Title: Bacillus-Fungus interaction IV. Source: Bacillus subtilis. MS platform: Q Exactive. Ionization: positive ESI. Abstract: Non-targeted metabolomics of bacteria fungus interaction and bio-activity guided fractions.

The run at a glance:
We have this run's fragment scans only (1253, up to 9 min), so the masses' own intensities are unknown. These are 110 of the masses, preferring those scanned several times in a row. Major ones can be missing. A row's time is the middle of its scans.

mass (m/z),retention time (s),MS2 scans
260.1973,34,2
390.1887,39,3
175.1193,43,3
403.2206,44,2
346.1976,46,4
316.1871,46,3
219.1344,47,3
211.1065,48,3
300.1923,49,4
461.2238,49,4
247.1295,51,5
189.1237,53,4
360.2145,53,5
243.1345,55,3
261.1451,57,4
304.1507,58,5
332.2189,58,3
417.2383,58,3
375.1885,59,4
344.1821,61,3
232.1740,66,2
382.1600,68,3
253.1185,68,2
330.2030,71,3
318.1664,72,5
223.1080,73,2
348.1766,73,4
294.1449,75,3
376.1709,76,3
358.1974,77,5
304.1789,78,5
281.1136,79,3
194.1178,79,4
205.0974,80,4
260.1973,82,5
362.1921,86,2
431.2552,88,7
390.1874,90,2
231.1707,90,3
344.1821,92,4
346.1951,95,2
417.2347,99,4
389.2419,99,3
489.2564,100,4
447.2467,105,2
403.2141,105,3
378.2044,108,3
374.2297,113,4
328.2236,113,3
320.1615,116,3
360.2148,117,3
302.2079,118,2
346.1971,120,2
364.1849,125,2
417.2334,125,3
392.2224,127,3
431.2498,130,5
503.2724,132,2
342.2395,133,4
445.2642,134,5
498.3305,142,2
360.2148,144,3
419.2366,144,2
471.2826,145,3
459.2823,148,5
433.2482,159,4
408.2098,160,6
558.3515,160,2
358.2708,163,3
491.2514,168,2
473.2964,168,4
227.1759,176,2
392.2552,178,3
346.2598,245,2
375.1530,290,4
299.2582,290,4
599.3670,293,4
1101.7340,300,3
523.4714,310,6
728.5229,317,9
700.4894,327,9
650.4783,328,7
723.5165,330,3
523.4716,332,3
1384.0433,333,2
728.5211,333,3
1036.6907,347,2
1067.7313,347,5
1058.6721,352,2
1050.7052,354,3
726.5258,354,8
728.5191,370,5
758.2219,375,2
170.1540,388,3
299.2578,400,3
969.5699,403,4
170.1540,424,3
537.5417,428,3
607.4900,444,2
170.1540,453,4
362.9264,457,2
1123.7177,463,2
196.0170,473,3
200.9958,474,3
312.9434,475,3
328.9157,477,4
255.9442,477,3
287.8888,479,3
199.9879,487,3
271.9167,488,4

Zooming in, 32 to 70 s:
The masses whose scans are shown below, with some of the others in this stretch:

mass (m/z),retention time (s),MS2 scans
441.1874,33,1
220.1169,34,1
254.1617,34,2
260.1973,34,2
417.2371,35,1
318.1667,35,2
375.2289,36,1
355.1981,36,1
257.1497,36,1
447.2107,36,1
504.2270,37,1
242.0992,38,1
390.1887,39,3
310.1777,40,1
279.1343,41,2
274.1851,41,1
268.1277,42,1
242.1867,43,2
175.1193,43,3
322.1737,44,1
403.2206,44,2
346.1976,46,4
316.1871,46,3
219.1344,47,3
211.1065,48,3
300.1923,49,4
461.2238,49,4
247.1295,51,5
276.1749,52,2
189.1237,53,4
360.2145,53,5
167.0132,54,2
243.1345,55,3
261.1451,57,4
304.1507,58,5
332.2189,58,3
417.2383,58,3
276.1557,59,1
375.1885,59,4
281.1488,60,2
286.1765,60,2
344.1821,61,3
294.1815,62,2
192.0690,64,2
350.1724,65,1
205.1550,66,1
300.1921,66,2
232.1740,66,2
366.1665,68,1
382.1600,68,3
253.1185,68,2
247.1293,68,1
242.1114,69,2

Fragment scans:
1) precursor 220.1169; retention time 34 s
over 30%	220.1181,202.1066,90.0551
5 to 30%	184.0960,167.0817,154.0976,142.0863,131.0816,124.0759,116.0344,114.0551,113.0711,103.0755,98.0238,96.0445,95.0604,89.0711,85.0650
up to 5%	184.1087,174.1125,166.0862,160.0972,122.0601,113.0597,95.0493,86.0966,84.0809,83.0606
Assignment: Level 3: C9H17NO5 | [M+H]+ | pantothenic acid or isomer | C(O)(C(=O)NCCC(=O)O)C(C)(C)CO. Belongs to Organooxygen compounds.
Fragment ions: 85.0650 C5H9O+; 86.0966 C5H12N+; 90.0551 C3H8NO2+; 95.0493 C6H7O+; 98.0238 C4H4NO2+; 103.0755 C5H11O2+; 113.0597 C6H9O2+; 116.0344 C4H6NO3+; 124.0759 C7H10NO+; 142.0863 C7H12NO2+ (loss of C2H6O3); 160.0972 C7H14NO3+ (loss of C2H4O2); 166.0862 C9H12NO2+ (loss of 3 H2O); 174.1125 C8H16NO3+ (loss of CH2O2); 202.1066 C9H16NO4+ (loss of H2O); 220.1181 C9H18NO5+ (precursor)

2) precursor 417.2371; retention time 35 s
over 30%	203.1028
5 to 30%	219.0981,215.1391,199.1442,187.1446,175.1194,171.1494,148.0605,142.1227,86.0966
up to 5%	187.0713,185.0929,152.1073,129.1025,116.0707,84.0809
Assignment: Small ions: 171.1494 C9H19N2O+, 86.0966 C5H12N+. Possible markers: 86.0966 (leucine or isoleucine immonium). Ranked ion formulas (unconfirmed): C23H33N2O5+ 0.24.

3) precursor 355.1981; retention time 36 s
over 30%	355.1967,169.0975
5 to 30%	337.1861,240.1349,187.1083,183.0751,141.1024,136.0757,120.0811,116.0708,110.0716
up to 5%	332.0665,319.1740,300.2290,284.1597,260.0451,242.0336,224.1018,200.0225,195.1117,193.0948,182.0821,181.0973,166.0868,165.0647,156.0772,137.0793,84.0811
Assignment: Ranked ion formulas (unconfirmed): C16H27N4O5+ 0.84. Top candidate: [M+H]+ of C16H26N4O5. Assuming C16H27N4O5+: assigned ions: 337.1861 C16H25N4O4+, 284.1597 C13H22N3O4+, 240.1349 C11H18N3O3+, 187.1083 C8H15N2O3+, 182.0821 C9H12NO3+, 181.0973 C9H13N2O2+, 169.0975 C8H13N2O2+, 166.0868 C9H12NO2+, 156.0772 C6H10N3O2+, 141.1024 C7H13N2O+, 136.0757 C8H10NO+, 120.0811 C8H10N+, 116.0708 C5H10NO2+, 110.0716 C5H8N3+, 84.0811 C5H10N+.

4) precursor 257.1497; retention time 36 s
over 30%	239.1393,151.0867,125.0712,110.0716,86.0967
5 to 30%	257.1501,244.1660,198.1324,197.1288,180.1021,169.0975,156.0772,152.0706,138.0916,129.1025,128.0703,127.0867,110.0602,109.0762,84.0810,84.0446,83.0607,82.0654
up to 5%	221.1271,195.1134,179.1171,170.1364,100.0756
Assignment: Best ion formula, uncertain: C12H21N2O4+.
Fragment ions: 82.0654 C5H8N+; 83.0607 C4H7N2+; 84.0446 C4H6NO+; 84.0810 C5H10N+; 86.0967 C5H12N+; 100.0756 C5H10NO+; 109.0762 C6H9N2+; 110.0602 C6H8NO+; 125.0712 C6H9N2O+; 127.0867 C6H11N2O+; 128.0703 C6H10NO2+; 129.1025 C6H13N2O+; 138.0916 C8H12NO+; 151.0867 C8H11N2O+; 152.0706 C8H10NO2+; 169.0975 C8H13N2O2+ (loss of C4H8O2); 179.1171 C10H15N2O+ (loss of C2H6O3); 180.1021 C10H14NO2+ (loss of C2H7NO2); 195.1134 C10H15N2O2+ (loss of C2H6O2); 197.1288 C10H17N2O2+ (loss of C2H4O2); 239.1393 C12H19N2O3+ (loss of H2O); 257.1501 C12H21N2O4+ (precursor)

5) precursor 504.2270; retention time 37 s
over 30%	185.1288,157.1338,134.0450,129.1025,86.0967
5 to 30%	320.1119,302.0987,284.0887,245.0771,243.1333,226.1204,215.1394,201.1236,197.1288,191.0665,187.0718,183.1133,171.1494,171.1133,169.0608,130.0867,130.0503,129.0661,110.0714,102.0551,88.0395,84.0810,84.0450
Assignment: Small ions: 169.0608 C7H9N2O3+, 157.1338 C8H17N2O+, 130.0867 C6H12NO2+, 130.0503 C5H8NO3+, 129.1025 C6H13N2O+, 129.0661 C5H9N2O2+, 110.0714 C5H8N3+, 102.0551 C4H8NO2+, 88.0395 C3H6NO2+, 86.0967 C5H12N+, 84.0810 C5H10N+, 84.0450 C4H6NO+. Possible markers: 86.0967 (leucine or isoleucine immonium), 84.0810 (lysine or pipecolate immonium).

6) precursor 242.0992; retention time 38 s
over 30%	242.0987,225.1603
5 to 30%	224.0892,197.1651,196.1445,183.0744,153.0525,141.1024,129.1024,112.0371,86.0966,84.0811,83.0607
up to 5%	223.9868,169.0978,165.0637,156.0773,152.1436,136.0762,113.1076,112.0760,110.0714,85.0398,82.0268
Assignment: Appears at about the same time as scan 1, and the two masses fit one molecule, C9H17NO5, as [M+H]+ there and [M+Na]+ here. Going by this scan only: Mass differences fit H2O to 224.0892. Small ions: 112.0760 C6H10NO+, 86.0966 C5H12N+, 84.0811 C5H10N+. Possible markers: 86.0966 (leucine or isoleucine immonium), 84.0811 (lysine or pipecolate immonium).

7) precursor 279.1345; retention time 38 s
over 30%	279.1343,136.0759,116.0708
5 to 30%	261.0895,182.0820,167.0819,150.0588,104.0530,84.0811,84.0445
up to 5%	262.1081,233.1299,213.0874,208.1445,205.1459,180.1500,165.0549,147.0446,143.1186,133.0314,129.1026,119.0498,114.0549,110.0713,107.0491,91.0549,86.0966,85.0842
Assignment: Tentatively tyrosyl-proline, NC(Cc1ccc(O)cc1)C(=O)N1CCCC1C(=O)O or a related isomer (C14H18N2O4, [M+H]+). Class: Carboxylic acids and derivatives.
Fragment ions: 84.0445 C4H6NO+; 84.0811 C5H10N+; 86.0966 C5H12N+; 91.0549 C7H7+; 107.0491 C7H7O+; 114.0549 C5H8NO2+; 116.0708 C5H10NO2+; 119.0498 C8H7O+; 129.1026 C6H13N2O+; 136.0759 C8H10NO+; 143.1186 C7H15N2O+; 147.0446 C9H7O2+; 165.0549 C9H9O3+; 167.0819 C8H11N2O2+; 182.0820 C9H12NO3+ (loss of C5H7NO); 213.0874 C9H13N2O4+ (loss of C5H6); 233.1299 C13H17N2O2+ (loss of CH2O2); 262.1081 C14H16NO4+ (loss of NH3); 279.1343 C14H19N2O4+ (precursor)

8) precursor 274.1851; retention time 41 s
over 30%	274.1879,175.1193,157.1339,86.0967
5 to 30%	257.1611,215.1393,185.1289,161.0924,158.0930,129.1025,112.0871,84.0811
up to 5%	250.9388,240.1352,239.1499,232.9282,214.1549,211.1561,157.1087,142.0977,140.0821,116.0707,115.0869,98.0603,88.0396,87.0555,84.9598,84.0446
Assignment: Ion C11H24N5O3+, likely [M+H]+ of C11H23N5O3; structure open.
Fragment ions: 84.0811 C5H10N+; 86.0967 C5H12N+; 112.0871 C5H10N3+; 116.0707 C5H10NO2+; 129.1025 C6H13N2O+; 142.0977 C6H12N3O+; 157.1339 C8H17N2O+; 158.0930 C6H12N3O2+; 161.0924 C6H13N2O3+; 175.1193 C6H15N4O2+ (loss of C5H9NO); 185.1289 C9H17N2O2+ (loss of C2H7N3O); 214.1549 C10H20N3O2+ (loss of CH4N2O); 215.1393 C10H19N2O3+ (loss of CH5N3); 257.1611 C11H21N4O3+ (loss of NH3); 274.1879 C11H24N5O3+ (precursor)

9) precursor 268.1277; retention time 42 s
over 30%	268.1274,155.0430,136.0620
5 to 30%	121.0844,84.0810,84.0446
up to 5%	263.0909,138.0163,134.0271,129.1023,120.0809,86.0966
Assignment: Ion C10H19N3NaO4+, likely [M+Na]+ of C10H19N3O4; structure open. Class: Carboxylic acids and derivatives.
Structure candidates for C10H19N3O4 [M+Na]+, most likely first: 9% Ile-Asn, CCC(C)C(N)C(=O)NC(CC(N)=O)C(=O)O; 5% leucylasparagine, CC(C)CC(N)C(=O)NC(CC(N)=O)C(=O)O; 86% something else
Fragment ions: 84.0446 C4H6NO+; 84.0810 C5H10N+; 120.0809 C8H10N+; 129.1023 C6H13N2O+; 138.0163 C4H5NNaO3+; 155.0430 C4H8N2NaO3+; 268.1274 C10H19N3NaO4+ (precursor)

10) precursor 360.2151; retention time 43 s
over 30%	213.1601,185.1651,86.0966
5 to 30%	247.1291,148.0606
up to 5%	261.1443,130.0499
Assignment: Ion C16H30N3O6+, likely [M+H]+ of C16H29N3O6; structure open. Class: Polypeptides.
Structure candidates for C16H29N3O6 [M+H]+, most likely first: 18% Leu-Val-Glu, CC(C)CC(N)C(=O)NC(C(=O)NC(CCC(=O)O)C(=O)O)C(C)C; 9% Ile-Val-Glu, CCC(C)C(N)C(=O)NC(C(=O)NC(CCC(=O)O)C(=O)O)C(C)C; 4% Val-Leu-Glu, CC(C)CC(NC(=O)C(N)C(C)C)C(=O)NC(CCC(=O)O)C(=O)O; 69% something else
Fragment ions: 86.0966 C5H12N+; 148.0606 C5H10NO4+; 185.1651 C10H21N2O+; 213.1601 C11H21N2O2+; 247.1291 C10H19N2O5+

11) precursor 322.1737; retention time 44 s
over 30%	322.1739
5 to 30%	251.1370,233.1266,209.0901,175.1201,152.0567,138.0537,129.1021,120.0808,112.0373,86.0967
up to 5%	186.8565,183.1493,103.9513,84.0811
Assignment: Best ion formula, uncertain: C14H25N3NaO4+.
Structure candidates for C14H25N3O4 [M+Na]+, most likely first: 8% Ala-Leu-Pro, CC(C)CC(NC(=O)C(C)N)C(=O)N1CCCC1C(=O)O; 7% Ile-Pro-Ala, CCC(C)C(N)C(=O)N1CCCC1C(=O)NC(C)C(=O)O; 5% CC(C)C1C(=O)NC(CCCCN)C(=O)OCC(=O)N1C (in silico); 5% Leu-Ala-Pro, CC(C)CC(N)C(=O)NC(C)C(=O)N1CCCC1C(=O)O; 75% something else
Fragment ions: 84.0811 C5H10N+; 86.0967 C5H12N+; 112.0373 C3H7NNaO2+; 120.0808 C8H10N+; 129.1021 C6H13N2O+; 175.1201 C9H16N2Na+; 183.1493 C10H19N2O+; 209.0901 C8H14N2NaO3+; 233.1266 C11H18N2NaO2+ (loss of C3H7NO2); 251.1370 C11H20N2NaO3+ (loss of C3H5NO); 322.1739 C14H25N3NaO4+ (precursor)

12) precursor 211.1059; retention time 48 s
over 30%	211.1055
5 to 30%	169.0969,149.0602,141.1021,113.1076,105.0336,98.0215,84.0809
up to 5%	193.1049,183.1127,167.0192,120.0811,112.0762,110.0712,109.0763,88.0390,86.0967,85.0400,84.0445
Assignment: Best ion formula, uncertain: C8H16N2NaO3+.
Fragment ions: 84.0445 C4H6NO+; 84.0809 C5H10N+; 85.0400 C3H5N2O+; 86.0967 C5H12N+; 88.0390 C3H6NO2+; 98.0215 C2H5NNaO2+; 105.0336 C7H5O+; 109.0763 C6H9N2+; 112.0762 C6H10NO+ (loss of C2H6NNaO2); 113.1076 C6H13N2+ (loss of C2H3NaO3); 120.0811 C8H10N+; 141.1021 C7H13N2O+ (loss of CH3NaO2); 169.0969 C8H13N2O2+; 211.1055 C8H16N2NaO3+ (precursor)

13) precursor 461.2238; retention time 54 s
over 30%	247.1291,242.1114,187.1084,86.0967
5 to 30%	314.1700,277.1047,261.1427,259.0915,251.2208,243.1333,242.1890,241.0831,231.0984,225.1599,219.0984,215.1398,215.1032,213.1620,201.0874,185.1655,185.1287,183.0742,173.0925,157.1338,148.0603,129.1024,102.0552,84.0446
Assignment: Best ion formula, uncertain: C19H33N4O9+.
Fragment ions: 84.0446 C4H6NO+; 86.0967 C5H12N+; 102.0552 C4H8NO2+; 129.1024 C6H13N2O+; 148.0603 C5H10NO4+; 157.1338 C8H17N2O+; 173.0925 C7H13N2O3+; 185.1287 C9H17N2O2+; 185.1655 C10H21N2O+; 187.1084 C8H15N2O3+; 201.0874 C8H13N2O4+; 215.1032 C9H15N2O4+; 215.1398 C10H19N2O3+; 219.0984 C8H15N2O5+; 225.1599 C12H21N2O2+; 231.0984 C9H15N2O5+; 241.0831 C10H13N2O5+; 243.1333 C11H19N2O4+; 247.1291 C10H19N2O5+; 259.0915 C10H15N2O6+; 277.1047 C10H17N2O7+; 314.1700 C14H24N3O5+

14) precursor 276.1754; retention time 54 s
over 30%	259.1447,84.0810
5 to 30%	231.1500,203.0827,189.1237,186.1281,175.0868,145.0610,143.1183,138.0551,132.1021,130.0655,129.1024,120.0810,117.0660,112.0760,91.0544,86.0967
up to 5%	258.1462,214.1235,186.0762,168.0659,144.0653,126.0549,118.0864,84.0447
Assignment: Small ions: 143.1183 C7H15N2O+, 132.1021 C6H14NO2+, 130.0655 C9H8N+, 129.1024 C6H13N2O+, 120.0810 C8H10N+, 117.0660 C4H9N2O2+, 112.0760 C6H10NO+, 91.0544 C7H7+, 86.0967 C5H12N+, 84.0810 C5H10N+. Possible markers: 120.0810 (phenylalanine immonium), 86.0967 (leucine or isoleucine immonium), 84.0810 (lysine or pipecolate immonium).

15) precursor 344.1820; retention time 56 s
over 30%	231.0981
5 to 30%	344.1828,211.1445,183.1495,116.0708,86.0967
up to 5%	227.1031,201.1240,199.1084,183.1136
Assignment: Tentatively Ile-Pro-Asp, CCC(C)C(N)C(=O)N1CCCC1C(=O)NC(CC(=O)O)C(=O)O or a related isomer (C15H25N3O6, [M+H]+).
Structure candidates for C15H25N3O6 [M+H]+, most likely first: 16% Ile-Pro-Asp, CCC(C)C(N)C(=O)N1CCCC1C(=O)NC(CC(=O)O)C(=O)O; 14% Leu-Pro-Asp, CC(C)CC(N)C(=O)N1CCCC1C(=O)NC(CC(=O)O)C(=O)O; 70% something else
Fragment ions: 86.0967 C5H12N+; 116.0708 C5H10NO2+; 183.1495 C10H19N2O+; 211.1445 C11H19N2O2+; 231.0981 C9H15N2O5+; 344.1828 C15H26N3O6+ (precursor)

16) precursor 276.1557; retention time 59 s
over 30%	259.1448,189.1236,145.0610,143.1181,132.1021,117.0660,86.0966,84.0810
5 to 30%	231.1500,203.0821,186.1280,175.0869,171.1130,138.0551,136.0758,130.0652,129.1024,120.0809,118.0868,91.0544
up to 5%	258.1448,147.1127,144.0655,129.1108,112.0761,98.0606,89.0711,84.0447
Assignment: Ion C11H22N3O5+, likely [M+H]+ of C11H21N3O5; structure open. Class: Carboxylic acids and derivatives.
Structure candidates for C11H21N3O5 [M+H]+, most likely first: 28% Ser-Gly-Leu, CC(C)CC(NC(=O)CNC(=O)C(N)CO)C(=O)O; 9% Ser-Gly-Ile, CCC(C)C(NC(=O)CNC(=O)C(N)CO)C(=O)O; 63% something else
Fragment ions: 84.0447 C4H6NO+; 84.0810 C5H10N+; 86.0966 C5H12N+; 91.0544 C7H7+; 112.0761 C6H10NO+; 117.0660 C4H9N2O2+; 118.0868 C5H12NO2+; 120.0809 C8H10N+; 129.1024 C6H13N2O+; 130.0652 C9H8N+; 132.1021 C6H14NO2+; 136.0758 C8H10NO+; 138.0551 C7H8NO2+; 143.1181 C7H15N2O+; 145.0610 C5H9N2O3+; 171.1130 C8H15N2O2+; 175.0869 C10H11N2O+; 189.1236 C8H17N2O3+ (loss of C3H5NO2); 258.1448 C11H20N3O4+ (loss of H2O)

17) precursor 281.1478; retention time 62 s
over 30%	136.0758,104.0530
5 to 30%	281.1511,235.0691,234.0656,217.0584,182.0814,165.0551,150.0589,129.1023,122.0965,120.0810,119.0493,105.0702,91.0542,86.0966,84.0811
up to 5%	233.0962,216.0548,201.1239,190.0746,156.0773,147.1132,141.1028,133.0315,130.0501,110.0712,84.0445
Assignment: Small ions: 136.0758 C8H10NO+, 122.0965 C8H12N+, 91.0542 C7H7+, 86.0966 C5H12N+, 84.0811 C5H10N+. Possible markers: 136.0758 (tyrosine immonium).

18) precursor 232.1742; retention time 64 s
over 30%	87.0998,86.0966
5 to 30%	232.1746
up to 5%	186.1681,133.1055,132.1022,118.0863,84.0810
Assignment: Tentatively H-Ile-Val-OH, CCC(C)C(N)C(=O)NC(C(=O)O)C(C)C or a related isomer (C11H22N2O3, [M+H]+). Class: Carboxylic acids and derivatives. What was isolated is the M+1 isotope of that ion.

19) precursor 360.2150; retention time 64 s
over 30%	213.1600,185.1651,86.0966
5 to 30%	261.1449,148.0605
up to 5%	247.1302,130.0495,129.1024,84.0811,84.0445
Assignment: Ion C16H30N3O6+, likely [M+H]+ of C16H29N3O6; structure open. Class: Polypeptides.
Structure candidates for C16H29N3O6 [M+H]+, most likely first: 18% Leu-Val-Glu, CC(C)CC(N)C(=O)NC(C(=O)NC(CCC(=O)O)C(=O)O)C(C)C; 9% Ile-Val-Glu, CCC(C)C(N)C(=O)NC(C(=O)NC(CCC(=O)O)C(=O)O)C(C)C; 4% Val-Leu-Glu, CC(C)CC(NC(=O)C(N)C(C)C)C(=O)NC(CCC(=O)O)C(=O)O; 69% something else
Fragment ions: 86.0966 C5H12N+; 130.0495 C5H8NO3+; 148.0605 C5H10NO4+; 185.1651 C10H21N2O+; 213.1600 C11H21N2O2+; 247.1302 C10H19N2O5+; 261.1449 C11H21N2O5+ (loss of C5H9NO)

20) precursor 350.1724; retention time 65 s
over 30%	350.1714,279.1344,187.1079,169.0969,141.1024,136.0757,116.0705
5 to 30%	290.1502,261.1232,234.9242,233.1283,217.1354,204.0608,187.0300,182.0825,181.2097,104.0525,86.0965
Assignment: Tentatively Ala-Pro-Tyr, CC(N)C(=O)N1CCCC1C(=O)NC(Cc1ccc(O)cc1)C(=O)O or a related isomer (C17H23N3O5, [M+H]+).
Fragment ions: 86.0965 C5H12N+; 116.0705 C5H10NO2+; 136.0757 C8H10NO+; 141.1024 C7H13N2O+; 169.0969 C8H13N2O2+; 187.1079 C8H15N2O3+; 204.0608 C6H10N3O5+; 233.1283 C13H17N2O2+; 261.1232 C14H17N2O3+ (loss of C3H7NO2); 279.1344 C14H19N2O4+ (loss of C3H5NO); 290.1502 C15H20N3O3+ (loss of C2H4O2); 350.1714 C17H24N3O5+ (precursor)

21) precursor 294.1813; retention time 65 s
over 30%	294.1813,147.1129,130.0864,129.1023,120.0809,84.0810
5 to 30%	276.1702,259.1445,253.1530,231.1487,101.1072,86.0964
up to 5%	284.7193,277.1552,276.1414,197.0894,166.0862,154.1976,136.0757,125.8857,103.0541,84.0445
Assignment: [M+H]+ of C15H23N3O3; probably phenylalanyllysine, NCCCCC(NC(=O)C(N)Cc1ccccc1)C(=O)O or a near isomer. Class: Carboxylic acids and derivatives.
Fragment ions: 84.0445 C4H6NO+; 84.0810 C5H10N+; 86.0964 C5H12N+; 101.1072 C5H13N2+; 120.0809 C8H10N+; 129.1023 C6H13N2O+; 130.0864 C6H12NO2+; 136.0757 C8H10NO+; 147.1129 C6H15N2O2+; 231.1487 C14H19N2O+ (loss of CH5NO2); 259.1445 C15H19N2O2+ (loss of H2O + NH3); 276.1702 C15H22N3O2+ (loss of H2O); 277.1552 C15H21N2O3+ (loss of NH3); 294.1813 C15H24N3O3+ (precursor)

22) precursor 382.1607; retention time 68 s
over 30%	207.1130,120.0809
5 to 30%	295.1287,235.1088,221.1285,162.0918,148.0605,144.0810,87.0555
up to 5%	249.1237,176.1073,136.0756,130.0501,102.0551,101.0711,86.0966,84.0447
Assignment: [M+H]+ of C17H23N3O7; probably Ser-Phe-Glu, NC(CO)C(=O)NC(Cc1ccccc1)C(=O)NC(CCC(=O)O)C(=O)O or a near isomer. Class: Polypeptides.
Fragment ions: 87.0555 C3H7N2O+; 102.0551 C4H8NO2+; 120.0809 C8H10N+; 136.0756 C8H10NO+; 144.0810 C10H10N+; 148.0605 C5H10NO4+; 162.0918 C10H12NO+; 207.1130 C11H15N2O2+; 221.1285 C12H17N2O2+; 235.1088 C12H15N2O3+; 295.1287 C14H19N2O5+ (loss of C3H5NO2)

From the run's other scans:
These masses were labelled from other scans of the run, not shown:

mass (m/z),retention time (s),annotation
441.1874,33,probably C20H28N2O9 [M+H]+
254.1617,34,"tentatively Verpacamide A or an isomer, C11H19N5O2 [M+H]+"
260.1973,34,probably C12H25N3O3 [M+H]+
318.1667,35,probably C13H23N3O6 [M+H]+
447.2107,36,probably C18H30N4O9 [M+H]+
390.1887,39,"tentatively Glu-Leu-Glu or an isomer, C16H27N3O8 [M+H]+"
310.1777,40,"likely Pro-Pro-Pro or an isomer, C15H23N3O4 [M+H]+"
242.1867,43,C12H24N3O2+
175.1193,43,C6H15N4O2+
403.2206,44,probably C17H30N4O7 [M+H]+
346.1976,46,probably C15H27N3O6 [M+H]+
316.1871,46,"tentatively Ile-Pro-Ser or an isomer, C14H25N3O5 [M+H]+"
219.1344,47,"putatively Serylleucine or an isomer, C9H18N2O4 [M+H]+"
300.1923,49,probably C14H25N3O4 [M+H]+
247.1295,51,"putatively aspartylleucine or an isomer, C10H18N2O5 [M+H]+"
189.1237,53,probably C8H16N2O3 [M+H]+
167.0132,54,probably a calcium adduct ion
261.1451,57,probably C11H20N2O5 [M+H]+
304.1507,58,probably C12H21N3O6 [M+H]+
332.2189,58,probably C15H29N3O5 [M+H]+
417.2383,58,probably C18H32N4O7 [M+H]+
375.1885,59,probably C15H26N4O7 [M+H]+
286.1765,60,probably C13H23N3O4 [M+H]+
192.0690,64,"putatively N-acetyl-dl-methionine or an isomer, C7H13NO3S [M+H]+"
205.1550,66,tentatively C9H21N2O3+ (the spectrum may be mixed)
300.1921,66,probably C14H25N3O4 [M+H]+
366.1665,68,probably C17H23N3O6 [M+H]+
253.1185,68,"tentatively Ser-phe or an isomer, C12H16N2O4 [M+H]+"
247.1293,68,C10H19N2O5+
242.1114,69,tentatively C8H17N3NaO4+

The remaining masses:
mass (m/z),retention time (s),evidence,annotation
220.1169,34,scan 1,"tentatively pantothenic acid or an isomer, C9H17NO5 [M+H]+"
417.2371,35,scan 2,unassigned
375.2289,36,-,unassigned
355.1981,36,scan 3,unassigned
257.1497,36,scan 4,tentatively C12H21N2O4+
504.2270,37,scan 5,unassigned
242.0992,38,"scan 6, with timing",probably [M+Na]+ of the molecule that gives 220.1169 (tentatively pantothenic acid or an isomer)
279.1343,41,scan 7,"tentatively tyrosyl-proline or an isomer, C14H18N2O4 [M+H]+"
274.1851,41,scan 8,probably C11H23N5O3 [M+H]+
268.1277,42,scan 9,probably C10H19N3O4 [M+Na]+
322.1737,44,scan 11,tentatively C14H25N3NaO4+
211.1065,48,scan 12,tentatively C8H16N2NaO3+
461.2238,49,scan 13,tentatively C19H33N4O9+
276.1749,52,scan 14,unassigned
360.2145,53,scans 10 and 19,probably C16H29N3O6 [M+H]+
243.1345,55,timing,probably [M+H-H2O]+ of the molecule that gives 261.1451 (C11H20N2O5)
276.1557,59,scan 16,probably C11H21N3O5 [M+H]+
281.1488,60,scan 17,unassigned
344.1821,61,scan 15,"tentatively Ile-Pro-Asp or an isomer, C15H25N3O6 [M+H]+"
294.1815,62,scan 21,"likely phenylalanyllysine or an isomer, C15H23N3O3 [M+H]+"
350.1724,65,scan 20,"tentatively Ala-Pro-Tyr or an isomer, C17H23N3O5 [M+H]+"
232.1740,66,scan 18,perhaps an isotope peak of C11H23N2O3+
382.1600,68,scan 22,"likely Ser-Phe-Glu or an isomer, C17H23N3O7 [M+H]+"

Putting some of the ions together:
- At 34 s, 2 masses probably come from one molecule, tentatively pantothenic acid or an isomer (C9H17NO5): 220.1169 [M+H]+ and 242.0992 [M+Na]+.
- At 57 s, 2 masses probably come from one molecule, C11H20N2O5: 261.1451 [M+H]+ and 243.1345 [M+H-H2O]+.